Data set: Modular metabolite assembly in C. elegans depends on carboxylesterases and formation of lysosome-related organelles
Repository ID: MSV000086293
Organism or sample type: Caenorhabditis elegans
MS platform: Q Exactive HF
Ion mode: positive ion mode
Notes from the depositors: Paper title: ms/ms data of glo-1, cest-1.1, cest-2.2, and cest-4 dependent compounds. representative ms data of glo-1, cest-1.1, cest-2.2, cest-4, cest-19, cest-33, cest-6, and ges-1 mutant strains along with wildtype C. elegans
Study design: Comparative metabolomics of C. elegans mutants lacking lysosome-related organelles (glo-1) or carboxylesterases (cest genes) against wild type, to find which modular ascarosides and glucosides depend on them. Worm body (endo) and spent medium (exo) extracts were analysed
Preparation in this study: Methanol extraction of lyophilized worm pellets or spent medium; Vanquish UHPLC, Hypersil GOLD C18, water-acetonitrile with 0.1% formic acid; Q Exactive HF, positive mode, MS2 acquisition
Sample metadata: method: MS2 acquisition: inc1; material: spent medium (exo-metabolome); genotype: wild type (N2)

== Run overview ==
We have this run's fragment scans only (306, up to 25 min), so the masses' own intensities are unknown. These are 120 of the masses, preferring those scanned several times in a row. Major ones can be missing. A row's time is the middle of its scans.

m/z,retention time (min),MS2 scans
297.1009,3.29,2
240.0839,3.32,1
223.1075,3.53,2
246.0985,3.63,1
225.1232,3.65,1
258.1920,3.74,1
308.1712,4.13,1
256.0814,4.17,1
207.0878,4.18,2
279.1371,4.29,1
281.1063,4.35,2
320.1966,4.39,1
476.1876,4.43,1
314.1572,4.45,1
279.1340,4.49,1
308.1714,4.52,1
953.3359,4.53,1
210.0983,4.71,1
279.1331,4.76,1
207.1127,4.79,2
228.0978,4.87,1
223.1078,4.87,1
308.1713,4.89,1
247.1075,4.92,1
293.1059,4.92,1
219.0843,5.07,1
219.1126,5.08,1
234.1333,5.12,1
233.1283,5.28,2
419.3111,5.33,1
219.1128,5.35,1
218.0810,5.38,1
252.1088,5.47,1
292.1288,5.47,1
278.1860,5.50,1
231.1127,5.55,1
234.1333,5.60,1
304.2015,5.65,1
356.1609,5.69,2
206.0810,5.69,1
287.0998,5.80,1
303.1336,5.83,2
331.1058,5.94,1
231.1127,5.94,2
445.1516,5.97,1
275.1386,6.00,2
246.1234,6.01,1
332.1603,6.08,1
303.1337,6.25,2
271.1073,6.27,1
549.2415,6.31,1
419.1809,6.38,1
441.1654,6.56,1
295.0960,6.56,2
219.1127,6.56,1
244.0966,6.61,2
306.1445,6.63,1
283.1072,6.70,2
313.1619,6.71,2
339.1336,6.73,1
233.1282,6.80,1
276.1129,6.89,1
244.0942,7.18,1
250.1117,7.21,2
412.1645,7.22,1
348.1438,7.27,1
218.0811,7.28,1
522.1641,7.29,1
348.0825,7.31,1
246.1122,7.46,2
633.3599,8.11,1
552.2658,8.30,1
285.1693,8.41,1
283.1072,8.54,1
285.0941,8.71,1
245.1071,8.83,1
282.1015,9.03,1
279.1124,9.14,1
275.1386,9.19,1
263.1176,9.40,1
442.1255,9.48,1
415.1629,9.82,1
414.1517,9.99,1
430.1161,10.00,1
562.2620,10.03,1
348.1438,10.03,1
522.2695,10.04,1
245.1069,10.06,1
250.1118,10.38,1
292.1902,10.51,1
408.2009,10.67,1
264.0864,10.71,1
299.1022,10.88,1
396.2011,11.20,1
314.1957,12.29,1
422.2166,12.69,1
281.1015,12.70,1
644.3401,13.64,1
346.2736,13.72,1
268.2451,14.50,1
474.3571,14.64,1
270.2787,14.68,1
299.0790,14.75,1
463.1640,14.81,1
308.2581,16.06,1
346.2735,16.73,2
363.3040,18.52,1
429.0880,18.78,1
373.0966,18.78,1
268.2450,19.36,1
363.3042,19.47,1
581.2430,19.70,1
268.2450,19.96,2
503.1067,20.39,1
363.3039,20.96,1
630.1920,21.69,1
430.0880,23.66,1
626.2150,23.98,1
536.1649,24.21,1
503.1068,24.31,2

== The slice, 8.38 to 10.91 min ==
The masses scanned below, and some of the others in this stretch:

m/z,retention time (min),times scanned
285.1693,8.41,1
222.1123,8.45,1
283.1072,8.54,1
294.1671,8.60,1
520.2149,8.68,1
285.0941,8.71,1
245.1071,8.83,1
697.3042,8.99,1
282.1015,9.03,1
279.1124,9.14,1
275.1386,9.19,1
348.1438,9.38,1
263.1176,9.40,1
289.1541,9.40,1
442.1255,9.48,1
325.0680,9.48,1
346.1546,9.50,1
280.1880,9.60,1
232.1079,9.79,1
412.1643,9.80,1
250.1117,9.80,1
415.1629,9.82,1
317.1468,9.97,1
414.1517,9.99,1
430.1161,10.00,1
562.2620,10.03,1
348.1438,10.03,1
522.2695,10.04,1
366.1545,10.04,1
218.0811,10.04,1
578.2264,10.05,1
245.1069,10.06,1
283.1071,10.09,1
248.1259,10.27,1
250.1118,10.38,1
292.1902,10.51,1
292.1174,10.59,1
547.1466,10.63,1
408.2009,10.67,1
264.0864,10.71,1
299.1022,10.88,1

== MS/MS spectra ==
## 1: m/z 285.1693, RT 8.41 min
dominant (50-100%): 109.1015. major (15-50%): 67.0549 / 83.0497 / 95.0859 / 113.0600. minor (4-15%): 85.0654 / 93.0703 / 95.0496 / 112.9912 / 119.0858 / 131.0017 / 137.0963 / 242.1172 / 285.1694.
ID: Composition C15H25O5+; not identified further.
Peak assignments:
285.1694: precursor
137.0963: C9H13O+
119.0858: C9H11+
113.0600: C6H9O2+
109.1015: C8H13+
95.0859: C7H11+
95.0496: C6H7O+
93.0703: C7H9+
85.0654: C5H9O+
83.0497: C5H7O+
67.0549: C5H7+

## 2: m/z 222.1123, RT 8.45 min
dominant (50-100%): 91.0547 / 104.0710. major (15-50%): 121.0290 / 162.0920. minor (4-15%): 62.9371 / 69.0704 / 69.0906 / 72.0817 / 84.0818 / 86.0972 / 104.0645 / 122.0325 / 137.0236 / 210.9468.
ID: [M+H]+ of C12H15NO3; best candidate, uncertain: ethyl 2-[(2-phenylacetyl)amino]acetate, CCOC(=O)CNC(=O)Cc1ccccc1. Likely class: Carboxylic acids and derivatives.
Possible structures for C12H15NO3 [M+H]+ (probability):
ethyl 2-[(2-phenylacetyl)amino]acetate, CCOC(=O)CNC(=O)Cc1ccccc1: 0.67
something else: 0.33
Peak assignments:
162.0920: C10H12NO+ loss of C2H4O2
137.0236: C7H5O3+ loss of C5H11N
121.0290: C7H5O2+
104.0710: C4H10NO2+
91.0547: C7H7+
86.0972: C5H12N+
84.0818: C5H10N+
72.0817: C4H10N+
69.0704: C5H9+

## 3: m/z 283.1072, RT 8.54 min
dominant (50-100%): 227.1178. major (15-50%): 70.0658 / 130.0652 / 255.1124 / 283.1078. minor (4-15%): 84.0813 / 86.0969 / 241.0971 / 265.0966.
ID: Neutral losses: CO to 255.1124. Tentative formulas, best first: C16H15N2O3+ 0.89. Top candidate: [M+H]+ of C16H14N2O3. If C16H15N2O3+: assigned ions: 241.0971 C14H13N2O2+, 227.1178 C14H15N2O+, 130.0652 C9H8N+, 70.0658 C4H8N+.

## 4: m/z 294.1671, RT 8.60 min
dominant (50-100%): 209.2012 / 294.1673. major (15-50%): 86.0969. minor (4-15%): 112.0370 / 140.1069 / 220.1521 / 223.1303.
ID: By mass alone: 140.1069 C8H14NO+, 86.0969 C5H12N+.

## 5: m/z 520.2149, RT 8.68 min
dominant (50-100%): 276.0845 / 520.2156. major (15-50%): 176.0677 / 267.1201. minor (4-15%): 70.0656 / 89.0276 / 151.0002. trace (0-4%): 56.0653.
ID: By mass alone: 70.0656 C4H8N+. Tentative formulas, best first: C24H35NNaO10+ 0.46.

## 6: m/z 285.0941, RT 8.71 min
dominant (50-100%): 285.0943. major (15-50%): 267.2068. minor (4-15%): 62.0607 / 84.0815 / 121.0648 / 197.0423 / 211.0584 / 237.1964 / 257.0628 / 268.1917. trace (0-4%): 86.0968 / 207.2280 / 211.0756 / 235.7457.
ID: Neutral losses: C2H4 to 257.0628. By mass alone: 121.0648 C8H9O+, 84.0815 C5H10N+, 62.0607 C2H8NO+.

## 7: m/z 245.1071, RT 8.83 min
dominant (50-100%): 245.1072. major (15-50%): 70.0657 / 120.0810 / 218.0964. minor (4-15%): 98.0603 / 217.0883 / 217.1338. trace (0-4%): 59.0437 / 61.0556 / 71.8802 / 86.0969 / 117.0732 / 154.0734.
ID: C17H13N2+; most likely C17H12N2 as [M+H]+. No structure assigned.

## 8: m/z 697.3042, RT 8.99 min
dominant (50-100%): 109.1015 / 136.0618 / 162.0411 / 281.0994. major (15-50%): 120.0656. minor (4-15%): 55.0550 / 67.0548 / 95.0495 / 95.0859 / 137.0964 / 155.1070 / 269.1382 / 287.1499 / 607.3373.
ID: By mass alone: 162.0411 C6H4N5O+, 155.1070 C9H15O2+, 137.0964 C9H13O+, 136.0618 C5H6N5+, 120.0656 C4H10NO3+, 109.1015 C8H13+, 95.0859 C7H11+, 95.0495 C6H7O+, 67.0548 C5H7+, 55.0550 C4H7+.

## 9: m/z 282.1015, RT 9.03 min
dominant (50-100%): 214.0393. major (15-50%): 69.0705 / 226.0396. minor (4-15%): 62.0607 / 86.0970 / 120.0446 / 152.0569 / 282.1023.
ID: Best ion formula, uncertain: C11H16N5O2S+.
Peak assignments:
282.1023: precursor
226.0396: C7H8N5O2S+ loss of C4H8
214.0393: C6H8N5O2S+ loss of C5H8
152.0569: C5H6N5O+
120.0446: C7H6NO+
86.0970: C5H12N+
69.0705: C5H9+
62.0607: C2H8NO+

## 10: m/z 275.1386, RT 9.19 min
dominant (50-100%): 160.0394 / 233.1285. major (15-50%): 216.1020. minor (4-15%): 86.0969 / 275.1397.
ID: Best ion formula, uncertain: C15H19N2O3+.
Peak assignments:
275.1397: precursor
233.1285: C13H17N2O2+ loss of C2H2O
216.1020: C13H14NO2+ loss of C2H5NO
160.0394: C9H6NO2+
86.0969: C5H12N+

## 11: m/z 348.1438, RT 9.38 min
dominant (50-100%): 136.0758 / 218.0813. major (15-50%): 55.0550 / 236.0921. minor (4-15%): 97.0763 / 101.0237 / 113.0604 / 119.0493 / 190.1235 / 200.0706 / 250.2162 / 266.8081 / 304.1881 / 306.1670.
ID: Best ion formula, uncertain: C18H22NO6+.
Peak assignments:
236.0921: C12H14NO4+
218.0813: C12H12NO3+
200.0706: C12H10NO2+
190.1235: C12H16NO+
136.0758: C8H10NO+
119.0493: C8H7O+
113.0604: C6H9O2+
101.0237: C4H5O3+
55.0550: C4H7+

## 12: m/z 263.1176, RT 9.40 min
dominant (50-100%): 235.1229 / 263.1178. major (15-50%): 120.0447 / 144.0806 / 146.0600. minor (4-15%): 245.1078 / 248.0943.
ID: C17H15N2O+; most likely C17H14N2O as [M+H]+. No structure assigned.
Possible structures for C17H14N2O [M+H]+ (probability):
Metagenebiindole A, CC1(c2c[nH]c3ccccc23)Nc2ccccc2C1=O: 0.17
something else: 0.83
Peak assignments:
263.1178: precursor
245.1078: C17H13N2+ loss of H2O
235.1229: C16H15N2+ loss of CO
146.0600: C9H8NO+
144.0806: C10H10N+
120.0447: C7H6NO+

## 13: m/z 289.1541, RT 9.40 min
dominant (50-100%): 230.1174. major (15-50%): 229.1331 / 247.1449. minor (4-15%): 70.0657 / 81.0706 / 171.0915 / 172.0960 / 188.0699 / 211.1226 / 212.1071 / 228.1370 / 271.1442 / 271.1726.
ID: C16H21N2O3+; most likely C16H20N2O3 as [M+H]+. No structure assigned.
Possible structures for C16H20N2O3 [M+H]+ (probability):
COc1ccc2c(c1)c(CCNC(C)=O)cn2CC1CO1: 0.36
something else: 0.64
Peak assignments:
271.1442: C16H19N2O2+ loss of H2O
247.1449: C14H19N2O2+ loss of C2H2O
230.1174: C14H16NO2+ loss of C2H5NO
229.1331: C14H17N2O+ loss of C2H4O2
212.1071: C14H14NO+ loss of C2H7NO2
211.1226: C14H15N2+ loss of C2H6O3
171.0915: C11H11N2+
81.0706: C6H9+
70.0657: C4H8N+

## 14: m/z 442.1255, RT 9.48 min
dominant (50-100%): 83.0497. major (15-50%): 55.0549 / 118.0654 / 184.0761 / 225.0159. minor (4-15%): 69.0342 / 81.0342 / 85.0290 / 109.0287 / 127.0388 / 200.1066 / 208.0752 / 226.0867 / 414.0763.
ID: By mass alone: 118.0654 C8H8N+, 109.0287 C6H5O2+, 85.0290 C4H5O2+, 83.0497 C5H7O+, 81.0342 C5H5O+, 69.0342 C4H5O+, 55.0549 C4H7+. Tentative formulas, best first: C16H25N3NaO8S+ 0.11.

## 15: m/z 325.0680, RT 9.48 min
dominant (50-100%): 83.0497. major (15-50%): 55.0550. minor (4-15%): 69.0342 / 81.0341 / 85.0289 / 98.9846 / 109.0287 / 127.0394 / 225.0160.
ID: By mass alone: 109.0287 C6H5O2+, 85.0289 C4H5O2+, 83.0497 C5H7O+, 81.0341 C5H5O+, 69.0342 C4H5O+. Tentative formulas, best first: C16H14NaO6+ 0.17.

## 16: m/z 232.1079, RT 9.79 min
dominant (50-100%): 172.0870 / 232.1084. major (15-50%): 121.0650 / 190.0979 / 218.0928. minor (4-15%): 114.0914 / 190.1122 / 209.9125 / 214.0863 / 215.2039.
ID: C12H14N3O2+; most likely C12H13N3O2 as [M+H]+. No structure assigned.
Peak assignments:
232.1084: precursor
218.0928: C11H12N3O2+ loss of CH2
190.0979: C10H12N3O+ loss of C2H2O
172.0870: C10H10N3+ loss of C2H4O2
121.0650: C8H9O+

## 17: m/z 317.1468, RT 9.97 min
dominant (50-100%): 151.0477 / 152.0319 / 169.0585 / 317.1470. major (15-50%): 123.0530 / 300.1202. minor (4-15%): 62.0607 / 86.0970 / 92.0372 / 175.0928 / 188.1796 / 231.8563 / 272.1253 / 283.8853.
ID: C15H22N2NaO4+; most likely C15H22N2O4 as [M+Na]+. No structure assigned.
Peak assignments:
317.1470: precursor
300.1202: C15H19NNaO4+ loss of NH3
272.1253: C14H19NNaO3+ loss of CH3NO
169.0585: C5H10N2NaO3+
152.0319: C5H7NNaO3+
151.0477: C5H8N2NaO2+
123.0530: C4H8N2NaO+
92.0372: C5H4N2+•
86.0970: C5H12N+
62.0607: C2H8NO+

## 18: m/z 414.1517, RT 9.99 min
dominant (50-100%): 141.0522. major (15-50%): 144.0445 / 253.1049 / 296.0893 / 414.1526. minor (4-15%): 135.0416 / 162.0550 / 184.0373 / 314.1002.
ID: Tentative formulas, best first: C20H25NNaO7+ 0.46.

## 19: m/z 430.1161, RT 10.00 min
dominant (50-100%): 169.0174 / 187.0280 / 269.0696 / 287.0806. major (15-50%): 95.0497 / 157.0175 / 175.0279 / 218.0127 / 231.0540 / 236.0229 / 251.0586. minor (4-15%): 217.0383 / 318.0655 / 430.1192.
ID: Best ion formula, uncertain: C21H21ClN3O5+.
Peak assignments:
430.1192: precursor
318.0655: C15H13ClN3O3+
287.0806: C12H16ClN2O4+
269.0696: C12H14ClN2O3+
251.0586: C12H12ClN2O2+
236.0229: C10H7ClN3O2+
231.0540: C9H12ClN2O3+
218.0127: C10H5ClN3O+
217.0383: C8H10ClN2O3+
187.0280: C7H8ClN2O2+
175.0279: C6H8ClN2O2+
169.0174: C7H6ClN2O+
157.0175: C6H6ClN2O+
95.0497: C6H7O+

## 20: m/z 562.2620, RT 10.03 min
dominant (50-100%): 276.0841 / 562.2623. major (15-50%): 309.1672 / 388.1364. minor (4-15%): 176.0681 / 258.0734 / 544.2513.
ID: [M+Na]+ of C27H41NO10; best candidate, uncertain: osas#10, CC(CCCCCCC(=O)O)OC1OC(C)C(OC(=O)CCC(=O)NCC(O)c2ccc(O)cc2)CC1O.
Possible structures for C27H41NO10 [M+Na]+ (probability):
osas#10, CC(CCCCCCC(=O)O)OC1OC(C)C(OC(=O)CCC(=O)NCC(O)c2ccc(O)cc2)CC1O: 0.55
something else: 0.45
Peak assignments:
562.2623: precursor
544.2513: C27H39NNaO9+ loss of H2O
388.1364: C18H23NNaO7+
309.1672: C15H26NaO5+
276.0841: C12H15NNaO5+
258.0734: C12H13NNaO4+
176.0681: C8H11NNaO2+

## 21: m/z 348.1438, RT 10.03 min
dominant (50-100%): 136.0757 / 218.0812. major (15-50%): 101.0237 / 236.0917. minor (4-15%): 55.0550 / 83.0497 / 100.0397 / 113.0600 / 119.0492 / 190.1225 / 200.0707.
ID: Best ion formula, uncertain: C18H22NO6+.
Peak assignments:
236.0917: C12H14NO4+
218.0812: C12H12NO3+
200.0707: C12H10NO2+
190.1225: C12H16NO+
136.0757: C8H10NO+
119.0492: C8H7O+
113.0600: C6H9O2+
101.0237: C4H5O3+
100.0397: C4H6NO2+
83.0497: C5H7O+
55.0550: C4H7+

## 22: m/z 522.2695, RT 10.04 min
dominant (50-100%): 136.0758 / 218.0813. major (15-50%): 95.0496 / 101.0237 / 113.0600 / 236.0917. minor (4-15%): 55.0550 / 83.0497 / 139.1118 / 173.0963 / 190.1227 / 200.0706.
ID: [M+H-H2O]+ of C27H41NO10; a weak lead is osas#10, CC(CCCCCCC(=O)O)OC1OC(C)C(OC(=O)CCC(=O)NCC(O)c2ccc(O)cc2)CC1O or something close to it.
Possible structures (probability):
osas#10, CC(CCCCCCC(=O)O)OC1OC(C)C(OC(=O)CCC(=O)NCC(O)c2ccc(O)cc2)CC1O as [M+H-H2O]+: 0.36
CC(CCCCCCC(=O)O)OC1OC(C)C(OC(=O)CCC(=O)NC=Cc2ccc(O)cc2)CC1O as [M+H]+ (in silico): 0.03
something else: 0.61
Peak assignments:
236.0917: C12H14NO4+
218.0813: C12H12NO3+
200.0706: C12H10NO2+
190.1227: C12H16NO+
173.0963: C12H13O+
139.1118: C9H15O+
136.0758: C8H10NO+
113.0600: C6H9O2+
101.0237: C4H5O3+
95.0496: C6H7O+
83.0497: C5H7O+
55.0550: C4H7+

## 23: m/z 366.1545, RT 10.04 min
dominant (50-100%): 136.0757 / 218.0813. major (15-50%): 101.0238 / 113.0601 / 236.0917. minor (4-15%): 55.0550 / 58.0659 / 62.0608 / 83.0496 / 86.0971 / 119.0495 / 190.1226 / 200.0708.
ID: Composition C18H24NO7+; not identified further.
Peak assignments:
236.0917: C12H14NO4+
218.0813: C12H12NO3+
200.0708: C12H10NO2+
190.1226: C12H16NO+
136.0757: C8H10NO+
119.0495: C8H7O+
113.0601: C6H9O2+
101.0238: C4H5O3+
86.0971: C5H12N+
83.0496: C5H7O+
62.0608: C2H8NO+
58.0659: C3H8N+
55.0550: C4H7+

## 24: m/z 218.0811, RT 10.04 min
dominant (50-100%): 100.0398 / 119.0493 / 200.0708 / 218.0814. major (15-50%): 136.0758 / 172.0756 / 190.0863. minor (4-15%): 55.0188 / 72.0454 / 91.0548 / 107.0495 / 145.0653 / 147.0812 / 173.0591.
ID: Composition C12H12NO3+; not identified further.
Peak assignments:
218.0814: precursor
200.0708: C12H10NO2+ loss of H2O
190.0863: C11H12NO2+ loss of CO
172.0756: C11H10NO+ loss of CH2O2
147.0812: C10H11O+ loss of C2HNO2
145.0653: C10H9O+ loss of C2H3NO2
136.0758: C8H10NO+ loss of C4H2O2
119.0493: C8H7O+ loss of C4H5NO2
107.0495: C7H7O+
100.0398: C4H6NO2+
91.0548: C7H7+
72.0454: C3H6NO+
55.0188: C3H3O+

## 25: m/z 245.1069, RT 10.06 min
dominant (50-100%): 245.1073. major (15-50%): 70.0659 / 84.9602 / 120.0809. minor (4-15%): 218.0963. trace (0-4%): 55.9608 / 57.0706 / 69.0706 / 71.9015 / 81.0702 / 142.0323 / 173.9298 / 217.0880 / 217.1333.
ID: C17H13N2+; most likely C17H12N2 as [M+H]+. No structure assigned.

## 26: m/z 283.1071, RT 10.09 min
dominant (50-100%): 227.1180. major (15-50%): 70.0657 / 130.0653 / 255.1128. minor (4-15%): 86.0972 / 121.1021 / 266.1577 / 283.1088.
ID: Neutral losses: CO to 255.1128. By mass alone: 130.0653 C9H8N+, 86.0972 C5H12N+, 70.0657 C4H8N+. Tentative formulas, best first: C16H15N2O3+ 0.49.

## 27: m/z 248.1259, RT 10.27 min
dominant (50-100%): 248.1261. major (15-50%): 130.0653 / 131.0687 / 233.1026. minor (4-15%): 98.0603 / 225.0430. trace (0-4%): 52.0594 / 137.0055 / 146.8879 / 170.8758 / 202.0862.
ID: By mass alone: 98.0603 C5H8NO+.

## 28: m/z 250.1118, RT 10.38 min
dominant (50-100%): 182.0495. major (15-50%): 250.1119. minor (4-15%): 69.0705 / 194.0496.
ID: Likely N-(3-methylbut-2-enyl)-2-methylsulfanyl-7H-purin-6-amine, CSc1nc(NCC=C(C)C)c2[nH]cnc2n1 (C11H15N5S, [M+H]+).
Possible structures for C11H15N5S [M+H]+ (probability):
N-(3-methylbut-2-enyl)-2-methylsulfanyl-7H-purin-6-amine, CSc1nc(NCC=C(C)C)c2[nH]cnc2n1: 0.74
something else: 0.26
Peak assignments:
250.1119: precursor
194.0496: C7H8N5S+ (piece *CNc1nc(SC)nc2nc[nH]c12)
182.0495: C6H8N5S+ (piece *Nc1nc(SC)nc2nc[nH]c12)
69.0705: C5H9+ (piece *CC=C(C)C)

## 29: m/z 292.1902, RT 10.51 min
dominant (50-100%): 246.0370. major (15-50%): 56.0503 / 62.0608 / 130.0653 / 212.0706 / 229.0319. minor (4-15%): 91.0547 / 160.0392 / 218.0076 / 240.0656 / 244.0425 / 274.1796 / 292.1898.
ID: Best ion formula, uncertain: C17H26NO3+. Some main peaks are unassigned, so the spectrum may be mixed.

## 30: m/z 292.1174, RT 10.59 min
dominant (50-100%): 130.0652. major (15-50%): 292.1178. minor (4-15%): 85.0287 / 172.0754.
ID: Composition C15H18NO5+; not identified further.
Peak assignments:
292.1178: precursor
172.0754: C11H10NO+
130.0652: C9H8N+
85.0287: C4H5O2+

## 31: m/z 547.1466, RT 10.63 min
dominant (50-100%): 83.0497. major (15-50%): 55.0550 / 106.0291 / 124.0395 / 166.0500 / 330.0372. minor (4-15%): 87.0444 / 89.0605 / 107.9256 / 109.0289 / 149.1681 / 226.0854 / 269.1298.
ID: [M+H]+ of C25H27N2O10P; a weak lead is CC=C(C)C(=O)OC1C(OP(=O)(O)O)C(O)C(COC(=O)c2cccnc2)OC1n1ccc2ccccc21 or something close to it.
Possible structures for C25H27N2O10P [M+H]+ (probability):
CC=C(C)C(=O)OC1C(OP(=O)(O)O)C(O)C(COC(=O)c2cccnc2)OC1n1ccc2ccccc21: 0.25
CC=C(C)C(=O)OCC1OC(n2ccc3ccccc32)C(OC(=O)c2cccnc2)C(OP(=O)(O)O)C1O: 0.10
something else: 0.65
Peak assignments:
330.0372: C12H13NO8P+
166.0500: C8H8NO3+
124.0395: C6H6NO2+
109.0289: C6H5O2+
106.0291: C6H4NO+
89.0605: C4H9O2+
87.0444: C4H7O2+
83.0497: C5H7O+
55.0550: C4H7+

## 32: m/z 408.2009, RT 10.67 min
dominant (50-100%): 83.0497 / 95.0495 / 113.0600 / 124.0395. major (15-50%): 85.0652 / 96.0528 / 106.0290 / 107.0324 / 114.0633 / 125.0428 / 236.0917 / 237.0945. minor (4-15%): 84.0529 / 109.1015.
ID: By mass alone: 124.0395 C6H6NO2+, 113.0600 C6H9O2+, 109.1015 C8H13+, 95.0495 C6H7O+, 85.0652 C5H9O+, 83.0497 C5H7O+.

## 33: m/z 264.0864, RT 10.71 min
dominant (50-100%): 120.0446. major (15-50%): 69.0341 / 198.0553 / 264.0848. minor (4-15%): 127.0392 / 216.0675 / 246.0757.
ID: Best ion formula, uncertain: C13H14NO5+.
Peak assignments:
264.0848: precursor
246.0757: C13H12NO4+ loss of H2O
198.0553: C12H8NO2+
127.0392: C6H7O3+
120.0446: C7H6NO+
69.0341: C4H5O+

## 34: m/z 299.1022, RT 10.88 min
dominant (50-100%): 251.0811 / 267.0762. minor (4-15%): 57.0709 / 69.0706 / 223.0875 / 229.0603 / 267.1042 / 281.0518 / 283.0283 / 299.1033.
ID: C16H15N2O4+; most likely C16H14N2O4 as [M+H]+. No structure assigned.
Peak assignments:
299.1033: precursor
267.0762: C15H11N2O3+ loss of CH4O
251.0811: C15H11N2O2+ loss of CH4O2
229.0603: C12H9N2O3+ loss of C4H6O
223.0875: C14H11N2O+ loss of C2H4O3
69.0706: C5H9+
57.0709: C4H9+

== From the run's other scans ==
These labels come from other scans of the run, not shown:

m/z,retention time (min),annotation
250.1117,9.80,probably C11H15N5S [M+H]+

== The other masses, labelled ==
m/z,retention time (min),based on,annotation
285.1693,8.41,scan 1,C15H25O5+
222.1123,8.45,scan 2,"tentatively ethyl 2-[(2-phenylacetyl)amino]acetate, C12H15NO3 [M+H]+"
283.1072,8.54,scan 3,unknown
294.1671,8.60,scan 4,unknown
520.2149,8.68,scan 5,unknown
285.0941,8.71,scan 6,unknown
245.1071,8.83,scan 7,probably C17H12N2 [M+H]+
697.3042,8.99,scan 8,unknown
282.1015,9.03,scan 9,tentatively C11H16N5O2S+
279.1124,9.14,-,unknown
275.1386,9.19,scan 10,tentatively C15H19N2O3+
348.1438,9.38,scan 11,tentatively C18H22NO6+
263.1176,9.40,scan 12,probably C17H14N2O [M+H]+
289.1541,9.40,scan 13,probably C16H20N2O3 [M+H]+
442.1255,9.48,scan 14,unknown
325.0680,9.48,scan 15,unknown
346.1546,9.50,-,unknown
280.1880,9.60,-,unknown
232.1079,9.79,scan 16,probably C12H13N3O2 [M+H]+
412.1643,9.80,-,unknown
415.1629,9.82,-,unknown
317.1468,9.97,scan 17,probably C15H22N2O4 [M+Na]+
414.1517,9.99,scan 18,unknown
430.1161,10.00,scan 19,tentatively C21H21ClN3O5+
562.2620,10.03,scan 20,"tentatively osas#10, C27H41NO10 [M+Na]+"
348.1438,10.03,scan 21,tentatively C18H22NO6+
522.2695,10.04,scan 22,"tentatively osas#10 or an isomer, C27H41NO10 [M+H-H2O]+"
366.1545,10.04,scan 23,C18H24NO7+
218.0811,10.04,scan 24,C12H12NO3+
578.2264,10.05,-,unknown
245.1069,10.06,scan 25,probably C17H12N2 [M+H]+
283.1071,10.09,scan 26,unknown
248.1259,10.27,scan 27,unknown
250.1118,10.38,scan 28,"likely N-(3-methylbut-2-enyl)-2-methylsulfanyl-7H-purin-6-amine, C11H15N5S [M+H]+"
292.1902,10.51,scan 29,tentatively C17H26NO3+ (the spectrum may be mixed)
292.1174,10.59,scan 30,C15H18NO5+
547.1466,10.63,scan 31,"tentatively CC=C(C)C(=O)OC1C(OP(=O)(O)O)C(O)C(COC(=O)c2cccnc2)OC1n1ccc2ccccc21 or an isomer, C25H27N2O10P [M+H]+"
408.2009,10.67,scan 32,unknown
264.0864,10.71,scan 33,tentatively C13H14NO5+
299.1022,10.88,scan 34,probably C16H14N2O4 [M+H]+